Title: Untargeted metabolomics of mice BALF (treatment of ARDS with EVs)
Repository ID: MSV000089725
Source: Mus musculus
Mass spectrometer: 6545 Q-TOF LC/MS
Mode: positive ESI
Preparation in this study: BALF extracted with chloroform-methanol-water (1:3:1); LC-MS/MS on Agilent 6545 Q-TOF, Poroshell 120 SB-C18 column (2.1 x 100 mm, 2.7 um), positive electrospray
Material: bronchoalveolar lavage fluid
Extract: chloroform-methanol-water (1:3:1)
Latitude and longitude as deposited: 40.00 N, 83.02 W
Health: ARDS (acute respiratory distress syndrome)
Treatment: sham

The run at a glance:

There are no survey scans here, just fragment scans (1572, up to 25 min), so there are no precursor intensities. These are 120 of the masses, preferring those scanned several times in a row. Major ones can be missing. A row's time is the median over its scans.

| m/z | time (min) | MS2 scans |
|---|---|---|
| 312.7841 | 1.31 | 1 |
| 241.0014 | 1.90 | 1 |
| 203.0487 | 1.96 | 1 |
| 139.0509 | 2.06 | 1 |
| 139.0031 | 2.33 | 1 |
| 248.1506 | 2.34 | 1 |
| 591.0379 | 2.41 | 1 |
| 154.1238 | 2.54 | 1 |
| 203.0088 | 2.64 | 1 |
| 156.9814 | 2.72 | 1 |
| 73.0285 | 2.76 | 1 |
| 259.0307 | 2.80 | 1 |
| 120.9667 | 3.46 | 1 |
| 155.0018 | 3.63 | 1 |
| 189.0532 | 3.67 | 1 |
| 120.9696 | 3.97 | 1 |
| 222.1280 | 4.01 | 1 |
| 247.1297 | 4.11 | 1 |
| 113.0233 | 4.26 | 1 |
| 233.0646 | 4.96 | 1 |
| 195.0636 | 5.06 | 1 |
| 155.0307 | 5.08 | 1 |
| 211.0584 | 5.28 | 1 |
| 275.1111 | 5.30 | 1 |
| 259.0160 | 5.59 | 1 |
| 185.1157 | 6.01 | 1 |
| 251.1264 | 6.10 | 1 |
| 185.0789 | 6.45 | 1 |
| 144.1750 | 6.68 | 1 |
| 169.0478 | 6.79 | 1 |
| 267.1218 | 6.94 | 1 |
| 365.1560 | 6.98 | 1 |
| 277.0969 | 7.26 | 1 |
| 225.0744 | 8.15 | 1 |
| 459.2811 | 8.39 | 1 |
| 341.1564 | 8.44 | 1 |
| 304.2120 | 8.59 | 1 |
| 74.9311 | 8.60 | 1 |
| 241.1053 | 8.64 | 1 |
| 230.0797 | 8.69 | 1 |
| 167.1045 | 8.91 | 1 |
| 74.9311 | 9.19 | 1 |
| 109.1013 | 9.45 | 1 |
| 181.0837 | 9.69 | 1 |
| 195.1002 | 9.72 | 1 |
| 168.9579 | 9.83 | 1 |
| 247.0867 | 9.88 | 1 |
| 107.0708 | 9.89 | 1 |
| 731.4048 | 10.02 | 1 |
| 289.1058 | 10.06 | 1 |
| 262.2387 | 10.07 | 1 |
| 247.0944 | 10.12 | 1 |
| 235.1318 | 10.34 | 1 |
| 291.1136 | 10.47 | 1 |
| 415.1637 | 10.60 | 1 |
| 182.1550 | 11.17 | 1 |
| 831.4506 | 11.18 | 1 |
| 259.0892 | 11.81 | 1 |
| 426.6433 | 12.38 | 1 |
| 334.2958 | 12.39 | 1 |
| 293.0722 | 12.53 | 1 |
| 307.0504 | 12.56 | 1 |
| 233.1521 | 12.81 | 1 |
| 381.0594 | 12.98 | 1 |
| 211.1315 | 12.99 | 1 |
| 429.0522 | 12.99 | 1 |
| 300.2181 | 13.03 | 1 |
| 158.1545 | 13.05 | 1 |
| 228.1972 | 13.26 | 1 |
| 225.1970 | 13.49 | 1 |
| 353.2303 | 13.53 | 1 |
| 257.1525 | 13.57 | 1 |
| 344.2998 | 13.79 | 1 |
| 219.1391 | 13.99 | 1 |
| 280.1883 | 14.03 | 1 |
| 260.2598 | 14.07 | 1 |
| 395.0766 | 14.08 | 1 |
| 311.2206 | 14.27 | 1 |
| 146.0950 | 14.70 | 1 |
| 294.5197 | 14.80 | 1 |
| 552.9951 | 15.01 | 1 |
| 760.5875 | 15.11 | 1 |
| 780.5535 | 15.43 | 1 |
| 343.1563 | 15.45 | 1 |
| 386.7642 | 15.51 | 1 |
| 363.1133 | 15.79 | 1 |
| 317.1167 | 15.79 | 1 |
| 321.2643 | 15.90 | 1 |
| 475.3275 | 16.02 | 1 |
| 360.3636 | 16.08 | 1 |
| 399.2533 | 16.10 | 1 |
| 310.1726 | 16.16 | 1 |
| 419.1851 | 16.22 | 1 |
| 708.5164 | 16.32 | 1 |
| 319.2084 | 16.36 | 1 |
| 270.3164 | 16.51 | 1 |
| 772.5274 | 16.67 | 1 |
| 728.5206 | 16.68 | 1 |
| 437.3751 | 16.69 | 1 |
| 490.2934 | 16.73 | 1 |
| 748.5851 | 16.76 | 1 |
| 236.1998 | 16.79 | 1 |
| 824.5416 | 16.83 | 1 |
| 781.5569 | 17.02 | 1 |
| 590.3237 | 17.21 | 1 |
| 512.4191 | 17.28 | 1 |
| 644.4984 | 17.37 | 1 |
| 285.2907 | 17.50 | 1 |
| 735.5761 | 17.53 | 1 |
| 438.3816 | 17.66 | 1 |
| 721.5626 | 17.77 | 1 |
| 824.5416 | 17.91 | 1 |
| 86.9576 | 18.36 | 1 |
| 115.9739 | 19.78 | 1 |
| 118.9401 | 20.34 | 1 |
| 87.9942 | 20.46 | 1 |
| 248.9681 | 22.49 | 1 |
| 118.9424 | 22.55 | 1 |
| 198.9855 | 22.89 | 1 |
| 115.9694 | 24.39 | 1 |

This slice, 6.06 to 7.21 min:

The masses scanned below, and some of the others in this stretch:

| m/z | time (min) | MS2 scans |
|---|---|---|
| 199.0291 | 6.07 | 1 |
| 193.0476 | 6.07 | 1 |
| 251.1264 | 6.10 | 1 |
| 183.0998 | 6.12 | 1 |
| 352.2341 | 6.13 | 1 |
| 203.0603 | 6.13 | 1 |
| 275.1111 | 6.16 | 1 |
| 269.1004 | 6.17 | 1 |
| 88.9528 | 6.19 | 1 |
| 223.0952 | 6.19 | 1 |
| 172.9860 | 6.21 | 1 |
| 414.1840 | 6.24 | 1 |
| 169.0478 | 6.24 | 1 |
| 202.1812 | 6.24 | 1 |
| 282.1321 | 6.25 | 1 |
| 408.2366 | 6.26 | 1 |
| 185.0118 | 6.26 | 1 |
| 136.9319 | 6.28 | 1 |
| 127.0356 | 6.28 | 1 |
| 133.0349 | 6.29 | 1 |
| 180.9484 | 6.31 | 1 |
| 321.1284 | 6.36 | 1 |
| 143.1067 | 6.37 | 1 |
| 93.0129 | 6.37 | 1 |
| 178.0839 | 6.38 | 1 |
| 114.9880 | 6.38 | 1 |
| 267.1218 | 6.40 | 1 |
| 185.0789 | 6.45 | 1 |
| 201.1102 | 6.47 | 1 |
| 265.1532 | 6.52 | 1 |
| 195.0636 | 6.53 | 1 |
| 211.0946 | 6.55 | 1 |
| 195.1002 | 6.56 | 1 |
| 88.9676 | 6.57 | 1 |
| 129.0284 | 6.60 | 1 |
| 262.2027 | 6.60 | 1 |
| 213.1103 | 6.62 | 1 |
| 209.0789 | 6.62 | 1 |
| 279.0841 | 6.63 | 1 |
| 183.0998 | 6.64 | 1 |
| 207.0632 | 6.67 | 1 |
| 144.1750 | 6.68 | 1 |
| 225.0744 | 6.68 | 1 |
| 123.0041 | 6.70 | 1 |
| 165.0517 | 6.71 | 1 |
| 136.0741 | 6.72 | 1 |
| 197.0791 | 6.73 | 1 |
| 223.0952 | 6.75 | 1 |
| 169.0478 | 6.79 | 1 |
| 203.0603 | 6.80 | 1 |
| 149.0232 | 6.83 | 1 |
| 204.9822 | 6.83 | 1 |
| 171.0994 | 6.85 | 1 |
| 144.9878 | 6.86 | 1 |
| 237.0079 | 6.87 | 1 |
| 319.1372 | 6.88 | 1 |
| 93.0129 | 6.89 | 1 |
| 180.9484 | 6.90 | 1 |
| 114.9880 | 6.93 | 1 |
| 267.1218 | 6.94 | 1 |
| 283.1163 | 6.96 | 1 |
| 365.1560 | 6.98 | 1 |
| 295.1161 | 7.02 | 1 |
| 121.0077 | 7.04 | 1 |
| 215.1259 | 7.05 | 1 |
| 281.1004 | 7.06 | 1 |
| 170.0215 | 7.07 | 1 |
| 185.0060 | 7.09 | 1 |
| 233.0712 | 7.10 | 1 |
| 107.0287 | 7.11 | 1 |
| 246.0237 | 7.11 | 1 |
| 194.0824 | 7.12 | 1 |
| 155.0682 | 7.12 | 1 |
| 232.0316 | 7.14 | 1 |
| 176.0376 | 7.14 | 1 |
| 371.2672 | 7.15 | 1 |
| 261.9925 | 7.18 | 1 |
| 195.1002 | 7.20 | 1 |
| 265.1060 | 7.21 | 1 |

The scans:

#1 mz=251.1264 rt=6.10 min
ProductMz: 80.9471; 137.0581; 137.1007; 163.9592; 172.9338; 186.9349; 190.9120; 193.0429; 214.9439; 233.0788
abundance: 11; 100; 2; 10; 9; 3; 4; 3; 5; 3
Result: Tentative composition C12H20NaO4+.
Peak formulas, by exact mass:
  137.0581: C6H10NaO2+

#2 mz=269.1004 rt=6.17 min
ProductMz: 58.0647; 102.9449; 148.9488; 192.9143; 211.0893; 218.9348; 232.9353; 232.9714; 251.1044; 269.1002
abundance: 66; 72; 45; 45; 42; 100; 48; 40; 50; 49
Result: Tentative composition C11H18NaO6+. This scan alone may not settle the call. Some main peaks are unassigned, so the spectrum may be mixed.

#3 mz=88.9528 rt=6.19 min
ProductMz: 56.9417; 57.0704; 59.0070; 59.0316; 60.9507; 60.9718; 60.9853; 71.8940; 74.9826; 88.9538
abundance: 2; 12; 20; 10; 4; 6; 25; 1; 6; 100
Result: Likely inorganic or metal-containing ion. This scan alone may not settle the call.

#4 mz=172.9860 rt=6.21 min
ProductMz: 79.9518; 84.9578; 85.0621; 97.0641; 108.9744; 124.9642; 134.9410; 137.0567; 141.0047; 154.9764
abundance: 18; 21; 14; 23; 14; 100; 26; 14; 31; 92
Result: Likely inorganic or metal-containing ion. This scan alone may not settle the call.

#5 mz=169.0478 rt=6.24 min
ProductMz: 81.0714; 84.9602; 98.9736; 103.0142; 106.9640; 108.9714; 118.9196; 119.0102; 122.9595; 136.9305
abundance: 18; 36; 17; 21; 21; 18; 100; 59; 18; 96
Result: Tentative composition C6H10NaO4+. Some main peaks are unassigned, so the spectrum may be mixed.

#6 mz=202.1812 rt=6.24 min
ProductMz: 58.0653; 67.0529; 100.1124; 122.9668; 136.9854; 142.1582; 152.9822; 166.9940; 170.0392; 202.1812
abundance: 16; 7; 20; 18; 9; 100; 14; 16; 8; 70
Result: Ion formula C11H24NO2+; adduct and structure open. This scan alone may not settle the call.

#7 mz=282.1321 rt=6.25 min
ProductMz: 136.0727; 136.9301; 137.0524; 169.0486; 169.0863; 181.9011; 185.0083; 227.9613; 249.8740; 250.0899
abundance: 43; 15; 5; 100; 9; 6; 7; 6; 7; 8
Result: Tentative composition C12H21NNaO5+.
Peak formulas, by exact mass:
  136.0727: C6H11NNaO+
  169.0486: C6H10NaO4+
  169.0863: C9H13O3+

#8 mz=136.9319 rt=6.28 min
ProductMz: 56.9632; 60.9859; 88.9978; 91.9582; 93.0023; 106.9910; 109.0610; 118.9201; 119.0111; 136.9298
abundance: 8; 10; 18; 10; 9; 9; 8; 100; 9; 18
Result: Likely inorganic or metal-containing ion.

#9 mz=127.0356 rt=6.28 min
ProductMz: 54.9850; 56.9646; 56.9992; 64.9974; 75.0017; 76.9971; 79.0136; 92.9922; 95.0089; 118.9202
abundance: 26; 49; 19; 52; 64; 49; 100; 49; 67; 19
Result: Reads as magnesium adduct ion (MgC3H7N2O2+).

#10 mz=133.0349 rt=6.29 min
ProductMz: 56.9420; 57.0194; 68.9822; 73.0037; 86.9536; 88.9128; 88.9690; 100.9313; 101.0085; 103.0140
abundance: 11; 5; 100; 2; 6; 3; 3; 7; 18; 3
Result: Reads as magnesium adduct ion (MgC3H9O4+).

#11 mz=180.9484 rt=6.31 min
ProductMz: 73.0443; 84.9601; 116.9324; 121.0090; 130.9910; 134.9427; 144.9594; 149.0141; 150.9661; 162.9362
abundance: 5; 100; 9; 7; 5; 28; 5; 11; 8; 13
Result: Likely inorganic or metal-containing ion.

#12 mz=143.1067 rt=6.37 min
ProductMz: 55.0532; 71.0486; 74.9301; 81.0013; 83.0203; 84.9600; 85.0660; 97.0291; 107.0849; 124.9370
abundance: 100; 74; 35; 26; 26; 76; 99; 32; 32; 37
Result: Tentative composition C8H15O2+. Some main peaks are unassigned, so the spectrum may be mixed.

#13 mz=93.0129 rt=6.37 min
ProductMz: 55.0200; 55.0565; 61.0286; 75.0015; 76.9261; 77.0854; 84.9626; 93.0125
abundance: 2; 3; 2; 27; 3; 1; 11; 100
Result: CH5N2OS+; most likely CH4N2OS as [M+H]+. No structure assigned. This scan alone may not settle the call.
Possible structures for CH4N2OS [M+H]+ (probability):
  9% hydroxythiourea, NC(=S)NO
  6% diazenyl-methyl-oxidosulfanium, C[S+]([O-])N=N
  3% hydroxy (1E)-N-aminomethanimidothioate, NN=CSO
  3% hydroxy carbamimidothioate, N=C(N)SO
  79% other

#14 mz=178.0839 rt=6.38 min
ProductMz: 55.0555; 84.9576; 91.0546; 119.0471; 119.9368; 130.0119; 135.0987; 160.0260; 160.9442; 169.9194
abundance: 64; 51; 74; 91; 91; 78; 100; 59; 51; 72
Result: No confident formula. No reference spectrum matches.

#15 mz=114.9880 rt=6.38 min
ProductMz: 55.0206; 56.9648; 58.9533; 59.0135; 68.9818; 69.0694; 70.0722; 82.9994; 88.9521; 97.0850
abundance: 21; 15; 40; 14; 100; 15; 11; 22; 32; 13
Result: Likely inorganic or metal-containing ion.

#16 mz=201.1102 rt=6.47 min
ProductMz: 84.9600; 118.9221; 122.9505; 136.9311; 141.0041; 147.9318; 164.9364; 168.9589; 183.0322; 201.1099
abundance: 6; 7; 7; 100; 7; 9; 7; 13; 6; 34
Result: Likely inorganic or metal-containing ion.

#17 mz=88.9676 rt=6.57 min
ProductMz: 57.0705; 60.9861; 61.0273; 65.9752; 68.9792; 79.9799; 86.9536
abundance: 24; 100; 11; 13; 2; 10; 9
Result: Likely inorganic or metal-containing ion.

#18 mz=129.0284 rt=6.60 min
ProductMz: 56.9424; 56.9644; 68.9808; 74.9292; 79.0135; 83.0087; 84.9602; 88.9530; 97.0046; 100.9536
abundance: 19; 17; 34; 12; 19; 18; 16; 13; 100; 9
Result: Likely inorganic or metal-containing ion. This scan alone may not settle the call.

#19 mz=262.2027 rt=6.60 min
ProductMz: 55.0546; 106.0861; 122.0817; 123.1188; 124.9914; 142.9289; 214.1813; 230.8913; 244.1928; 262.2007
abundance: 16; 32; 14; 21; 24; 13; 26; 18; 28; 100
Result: C13H28NO4+; most likely C13H27NO4 as [M+H]+. No structure assigned.

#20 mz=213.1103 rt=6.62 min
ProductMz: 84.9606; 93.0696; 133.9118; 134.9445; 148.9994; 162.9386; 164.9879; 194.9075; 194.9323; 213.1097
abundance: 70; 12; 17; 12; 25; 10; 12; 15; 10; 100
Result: Tentative composition C9H18NaO4+. The call may need more than this one scan. Some main peaks are unassigned, so the spectrum may be mixed.

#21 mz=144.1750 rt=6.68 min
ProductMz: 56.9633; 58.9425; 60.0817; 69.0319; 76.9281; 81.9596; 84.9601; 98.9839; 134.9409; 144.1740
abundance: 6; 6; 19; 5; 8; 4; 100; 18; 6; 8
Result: Tentative composition C9H22N+. Some main peaks are unassigned, so the spectrum may be mixed.

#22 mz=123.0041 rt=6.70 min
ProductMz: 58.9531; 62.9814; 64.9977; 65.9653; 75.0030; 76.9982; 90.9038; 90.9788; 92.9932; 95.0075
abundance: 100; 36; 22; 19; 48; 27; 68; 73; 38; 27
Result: Mass differences fit CH2O to 92.9932, CH2O2 to 76.9982, C2H4O2 to 62.9814. No confident formula. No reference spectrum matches.

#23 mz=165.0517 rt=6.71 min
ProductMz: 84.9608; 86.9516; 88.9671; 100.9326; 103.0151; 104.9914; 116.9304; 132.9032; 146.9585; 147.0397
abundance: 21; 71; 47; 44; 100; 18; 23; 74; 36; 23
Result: Mass differences fit H2O to 147.0397. No confident formula. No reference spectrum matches.

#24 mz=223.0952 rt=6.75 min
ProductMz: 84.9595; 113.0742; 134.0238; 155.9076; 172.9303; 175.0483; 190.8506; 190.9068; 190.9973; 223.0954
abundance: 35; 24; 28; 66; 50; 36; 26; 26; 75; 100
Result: No confident formula. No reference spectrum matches.

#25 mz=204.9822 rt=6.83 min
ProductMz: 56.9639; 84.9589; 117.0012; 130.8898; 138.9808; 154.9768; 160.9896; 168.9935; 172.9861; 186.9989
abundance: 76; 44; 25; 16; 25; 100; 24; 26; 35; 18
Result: Likely inorganic or metal-containing ion.

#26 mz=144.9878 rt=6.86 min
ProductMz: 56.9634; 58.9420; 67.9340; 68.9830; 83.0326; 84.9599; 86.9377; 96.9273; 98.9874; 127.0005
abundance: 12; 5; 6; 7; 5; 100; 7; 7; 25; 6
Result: Likely inorganic or metal-containing ion.

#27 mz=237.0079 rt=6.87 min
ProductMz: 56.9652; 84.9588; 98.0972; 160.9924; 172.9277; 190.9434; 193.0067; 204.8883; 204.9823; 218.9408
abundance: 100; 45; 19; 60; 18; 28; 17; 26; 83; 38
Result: Mass differences fit CH4O to 204.9823. No confident formula. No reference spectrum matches.

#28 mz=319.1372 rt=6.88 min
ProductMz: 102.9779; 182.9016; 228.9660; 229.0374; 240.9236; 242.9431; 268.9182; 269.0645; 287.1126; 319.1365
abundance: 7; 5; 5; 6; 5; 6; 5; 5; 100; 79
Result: Tentative composition C12H24NaO8+. This scan alone may not settle the call.
Peak formulas, by exact mass:
  287.1126: C11H20NaO7+ loss of CH4O
  319.1365: precursor

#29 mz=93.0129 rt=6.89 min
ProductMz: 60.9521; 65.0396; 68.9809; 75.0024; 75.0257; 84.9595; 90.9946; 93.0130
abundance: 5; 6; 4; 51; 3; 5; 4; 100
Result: CH5N2OS+; most likely CH4N2OS as [M+H]+. No structure assigned. This scan alone may not settle the call.
Possible structures for CH4N2OS [M+H]+ (probability):
  9% hydroxythiourea, NC(=S)NO
  6% diazenyl-methyl-oxidosulfanium, C[S+]([O-])N=N
  3% hydroxy (1E)-N-aminomethanimidothioate, NN=CSO
  3% hydroxy carbamimidothioate, N=C(N)SO
  79% other

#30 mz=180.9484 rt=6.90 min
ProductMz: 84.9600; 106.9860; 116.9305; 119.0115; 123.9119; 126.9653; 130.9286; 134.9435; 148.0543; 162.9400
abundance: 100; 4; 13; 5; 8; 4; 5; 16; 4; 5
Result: Likely inorganic or metal-containing ion.

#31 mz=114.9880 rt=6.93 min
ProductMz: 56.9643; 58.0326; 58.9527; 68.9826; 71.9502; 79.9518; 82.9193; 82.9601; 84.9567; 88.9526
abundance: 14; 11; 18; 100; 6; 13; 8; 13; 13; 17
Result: Likely inorganic or metal-containing ion.

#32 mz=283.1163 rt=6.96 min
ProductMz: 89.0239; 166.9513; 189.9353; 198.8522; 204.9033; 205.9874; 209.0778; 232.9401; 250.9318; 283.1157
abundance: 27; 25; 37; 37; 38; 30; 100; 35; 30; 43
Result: Tentative composition C12H20NaO6+. Some main peaks are unassigned, so the spectrum may be mixed.

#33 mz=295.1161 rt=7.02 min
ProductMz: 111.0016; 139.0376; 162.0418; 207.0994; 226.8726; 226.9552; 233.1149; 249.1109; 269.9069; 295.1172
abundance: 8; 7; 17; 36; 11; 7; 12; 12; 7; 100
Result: Mass differences fit CH2O2 to 249.1109. Tentative formulas, best first: C11H23N2O3S2+, score 0.10. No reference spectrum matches.

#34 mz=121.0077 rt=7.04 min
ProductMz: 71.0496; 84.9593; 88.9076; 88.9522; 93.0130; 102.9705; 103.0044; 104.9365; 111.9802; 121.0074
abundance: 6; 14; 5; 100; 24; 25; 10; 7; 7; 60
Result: Likely inorganic or metal-containing ion.

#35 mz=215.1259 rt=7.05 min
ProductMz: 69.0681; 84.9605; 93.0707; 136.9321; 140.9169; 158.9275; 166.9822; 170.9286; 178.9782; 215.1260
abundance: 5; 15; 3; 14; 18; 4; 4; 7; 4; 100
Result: Mass differences fit C6H10O4 to 69.0681. No confident formula. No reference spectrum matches.

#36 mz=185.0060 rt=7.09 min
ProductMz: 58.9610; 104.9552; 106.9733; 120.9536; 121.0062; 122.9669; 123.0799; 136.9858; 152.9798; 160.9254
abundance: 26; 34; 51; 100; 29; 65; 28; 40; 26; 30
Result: Likely inorganic or metal-containing ion. This scan alone may not settle the call.

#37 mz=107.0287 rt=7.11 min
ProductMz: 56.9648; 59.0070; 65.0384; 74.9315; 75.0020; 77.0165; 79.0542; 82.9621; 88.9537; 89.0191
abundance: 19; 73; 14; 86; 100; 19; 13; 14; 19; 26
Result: Mass differences fit CH4O to 75.0020. No confident formula. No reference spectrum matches.

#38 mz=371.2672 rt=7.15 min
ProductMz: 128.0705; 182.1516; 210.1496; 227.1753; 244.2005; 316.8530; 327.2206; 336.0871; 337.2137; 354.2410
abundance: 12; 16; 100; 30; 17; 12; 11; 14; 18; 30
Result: Mass differences fit NH3 to 354.2410. Tentative formulas, best first: C18H35N4O4+, score 0.74. Top candidate: [M+H]+ of C18H34N4O4. Assuming C18H35N4O4+: peaks explained: 354.2410 C18H32N3O4+, 227.1753 C12H23N2O2+, 210.1496 C12H20NO2+, 128.0705 C6H10NO2+. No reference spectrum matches.

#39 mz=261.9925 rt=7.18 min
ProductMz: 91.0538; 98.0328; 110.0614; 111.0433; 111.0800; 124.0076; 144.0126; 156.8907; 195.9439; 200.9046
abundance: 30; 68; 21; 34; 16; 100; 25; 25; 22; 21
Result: No confident formula. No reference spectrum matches.

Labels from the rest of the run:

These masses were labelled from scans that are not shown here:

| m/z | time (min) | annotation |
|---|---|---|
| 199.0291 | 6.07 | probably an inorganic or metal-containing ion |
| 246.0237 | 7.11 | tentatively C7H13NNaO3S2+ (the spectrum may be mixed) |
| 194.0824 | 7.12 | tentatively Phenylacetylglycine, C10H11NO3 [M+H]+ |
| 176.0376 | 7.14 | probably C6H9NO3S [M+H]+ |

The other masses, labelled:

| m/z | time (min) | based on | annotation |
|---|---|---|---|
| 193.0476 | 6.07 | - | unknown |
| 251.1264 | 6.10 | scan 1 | tentatively C12H20NaO4+ |
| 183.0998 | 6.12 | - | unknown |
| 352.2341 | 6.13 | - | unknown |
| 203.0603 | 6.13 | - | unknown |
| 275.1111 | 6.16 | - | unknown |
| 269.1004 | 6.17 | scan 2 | tentatively C11H18NaO6+ (the spectrum may be mixed) |
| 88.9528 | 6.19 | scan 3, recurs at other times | probably an inorganic or metal-containing ion (perhaps background, or a peak's tail) |
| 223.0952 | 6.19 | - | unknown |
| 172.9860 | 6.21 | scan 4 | probably an inorganic or metal-containing ion |
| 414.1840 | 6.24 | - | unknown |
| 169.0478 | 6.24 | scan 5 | tentatively C6H10NaO4+ (the spectrum may be mixed) |
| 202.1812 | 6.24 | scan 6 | probably C11H24NO2+ |
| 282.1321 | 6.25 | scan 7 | tentatively C12H21NNaO5+ |
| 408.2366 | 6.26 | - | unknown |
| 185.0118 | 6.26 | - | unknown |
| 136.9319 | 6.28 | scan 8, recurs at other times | probably an inorganic or metal-containing ion (perhaps background, or a peak's tail) |
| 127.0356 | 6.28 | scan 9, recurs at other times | probably a magnesium adduct ion (perhaps background, or a peak's tail) |
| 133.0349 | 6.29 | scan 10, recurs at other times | probably a magnesium adduct ion (perhaps background, or a peak's tail) |
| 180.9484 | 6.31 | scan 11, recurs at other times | probably an inorganic or metal-containing ion (perhaps background, or a peak's tail) |
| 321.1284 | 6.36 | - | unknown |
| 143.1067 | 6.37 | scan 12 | tentatively C8H15O2+ (the spectrum may be mixed) |
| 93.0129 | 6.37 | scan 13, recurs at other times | probably CH4N2OS [M+H]+ (perhaps background, or a peak's tail) |
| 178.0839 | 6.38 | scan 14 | unknown |
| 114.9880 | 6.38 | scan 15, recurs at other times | probably an inorganic or metal-containing ion (perhaps background, or a peak's tail) |
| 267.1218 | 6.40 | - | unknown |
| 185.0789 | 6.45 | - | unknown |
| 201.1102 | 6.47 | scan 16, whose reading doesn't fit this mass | unknown |
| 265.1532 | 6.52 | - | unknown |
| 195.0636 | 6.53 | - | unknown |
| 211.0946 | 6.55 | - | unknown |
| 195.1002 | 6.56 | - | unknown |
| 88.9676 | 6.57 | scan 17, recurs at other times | probably an inorganic or metal-containing ion (perhaps background, or a peak's tail) |
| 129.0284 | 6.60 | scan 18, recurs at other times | probably an inorganic or metal-containing ion (perhaps background, or a peak's tail) |
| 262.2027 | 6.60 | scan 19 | probably C13H27NO4 [M+H]+ |
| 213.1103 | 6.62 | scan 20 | tentatively C9H18NaO4+ (the spectrum may be mixed) |
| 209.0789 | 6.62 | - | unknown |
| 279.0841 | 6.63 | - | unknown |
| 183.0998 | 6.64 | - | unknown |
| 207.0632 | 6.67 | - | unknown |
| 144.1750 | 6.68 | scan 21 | tentatively C9H22N+ (the spectrum may be mixed) |
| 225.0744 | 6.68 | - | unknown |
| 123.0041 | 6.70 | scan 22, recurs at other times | unknown (perhaps background, or a peak's tail) |
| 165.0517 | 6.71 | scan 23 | unknown |
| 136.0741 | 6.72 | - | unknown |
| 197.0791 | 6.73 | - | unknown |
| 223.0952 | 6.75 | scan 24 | unknown |
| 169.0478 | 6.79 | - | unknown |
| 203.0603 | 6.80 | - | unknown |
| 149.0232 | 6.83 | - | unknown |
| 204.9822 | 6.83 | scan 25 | probably an inorganic or metal-containing ion |
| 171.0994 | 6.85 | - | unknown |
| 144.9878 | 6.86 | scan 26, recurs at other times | probably an inorganic or metal-containing ion (perhaps background, or a peak's tail) |
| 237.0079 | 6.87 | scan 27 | unknown |
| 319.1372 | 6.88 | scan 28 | tentatively C12H24NaO8+ |
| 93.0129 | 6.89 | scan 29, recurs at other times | probably CH4N2OS [M+H]+ (perhaps background, or a peak's tail) |
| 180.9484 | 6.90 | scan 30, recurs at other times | probably an inorganic or metal-containing ion (perhaps background, or a peak's tail) |
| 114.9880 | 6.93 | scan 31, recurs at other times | probably an inorganic or metal-containing ion (perhaps background, or a peak's tail) |
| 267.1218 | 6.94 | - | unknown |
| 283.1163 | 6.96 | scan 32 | tentatively C12H20NaO6+ (the spectrum may be mixed) |
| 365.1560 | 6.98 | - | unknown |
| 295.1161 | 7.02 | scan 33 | unknown |
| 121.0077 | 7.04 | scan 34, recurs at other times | probably an inorganic or metal-containing ion (perhaps background, or a peak's tail) |
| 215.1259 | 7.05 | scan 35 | unknown |
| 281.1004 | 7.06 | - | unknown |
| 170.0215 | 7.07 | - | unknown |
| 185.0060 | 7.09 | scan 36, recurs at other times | probably an inorganic or metal-containing ion (perhaps background, or a peak's tail) |
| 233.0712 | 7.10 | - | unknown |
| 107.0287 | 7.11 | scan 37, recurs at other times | unknown (perhaps background, or a peak's tail) |
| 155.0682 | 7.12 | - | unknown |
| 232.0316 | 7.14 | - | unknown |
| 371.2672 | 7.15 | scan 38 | unknown |
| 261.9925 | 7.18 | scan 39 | unknown |
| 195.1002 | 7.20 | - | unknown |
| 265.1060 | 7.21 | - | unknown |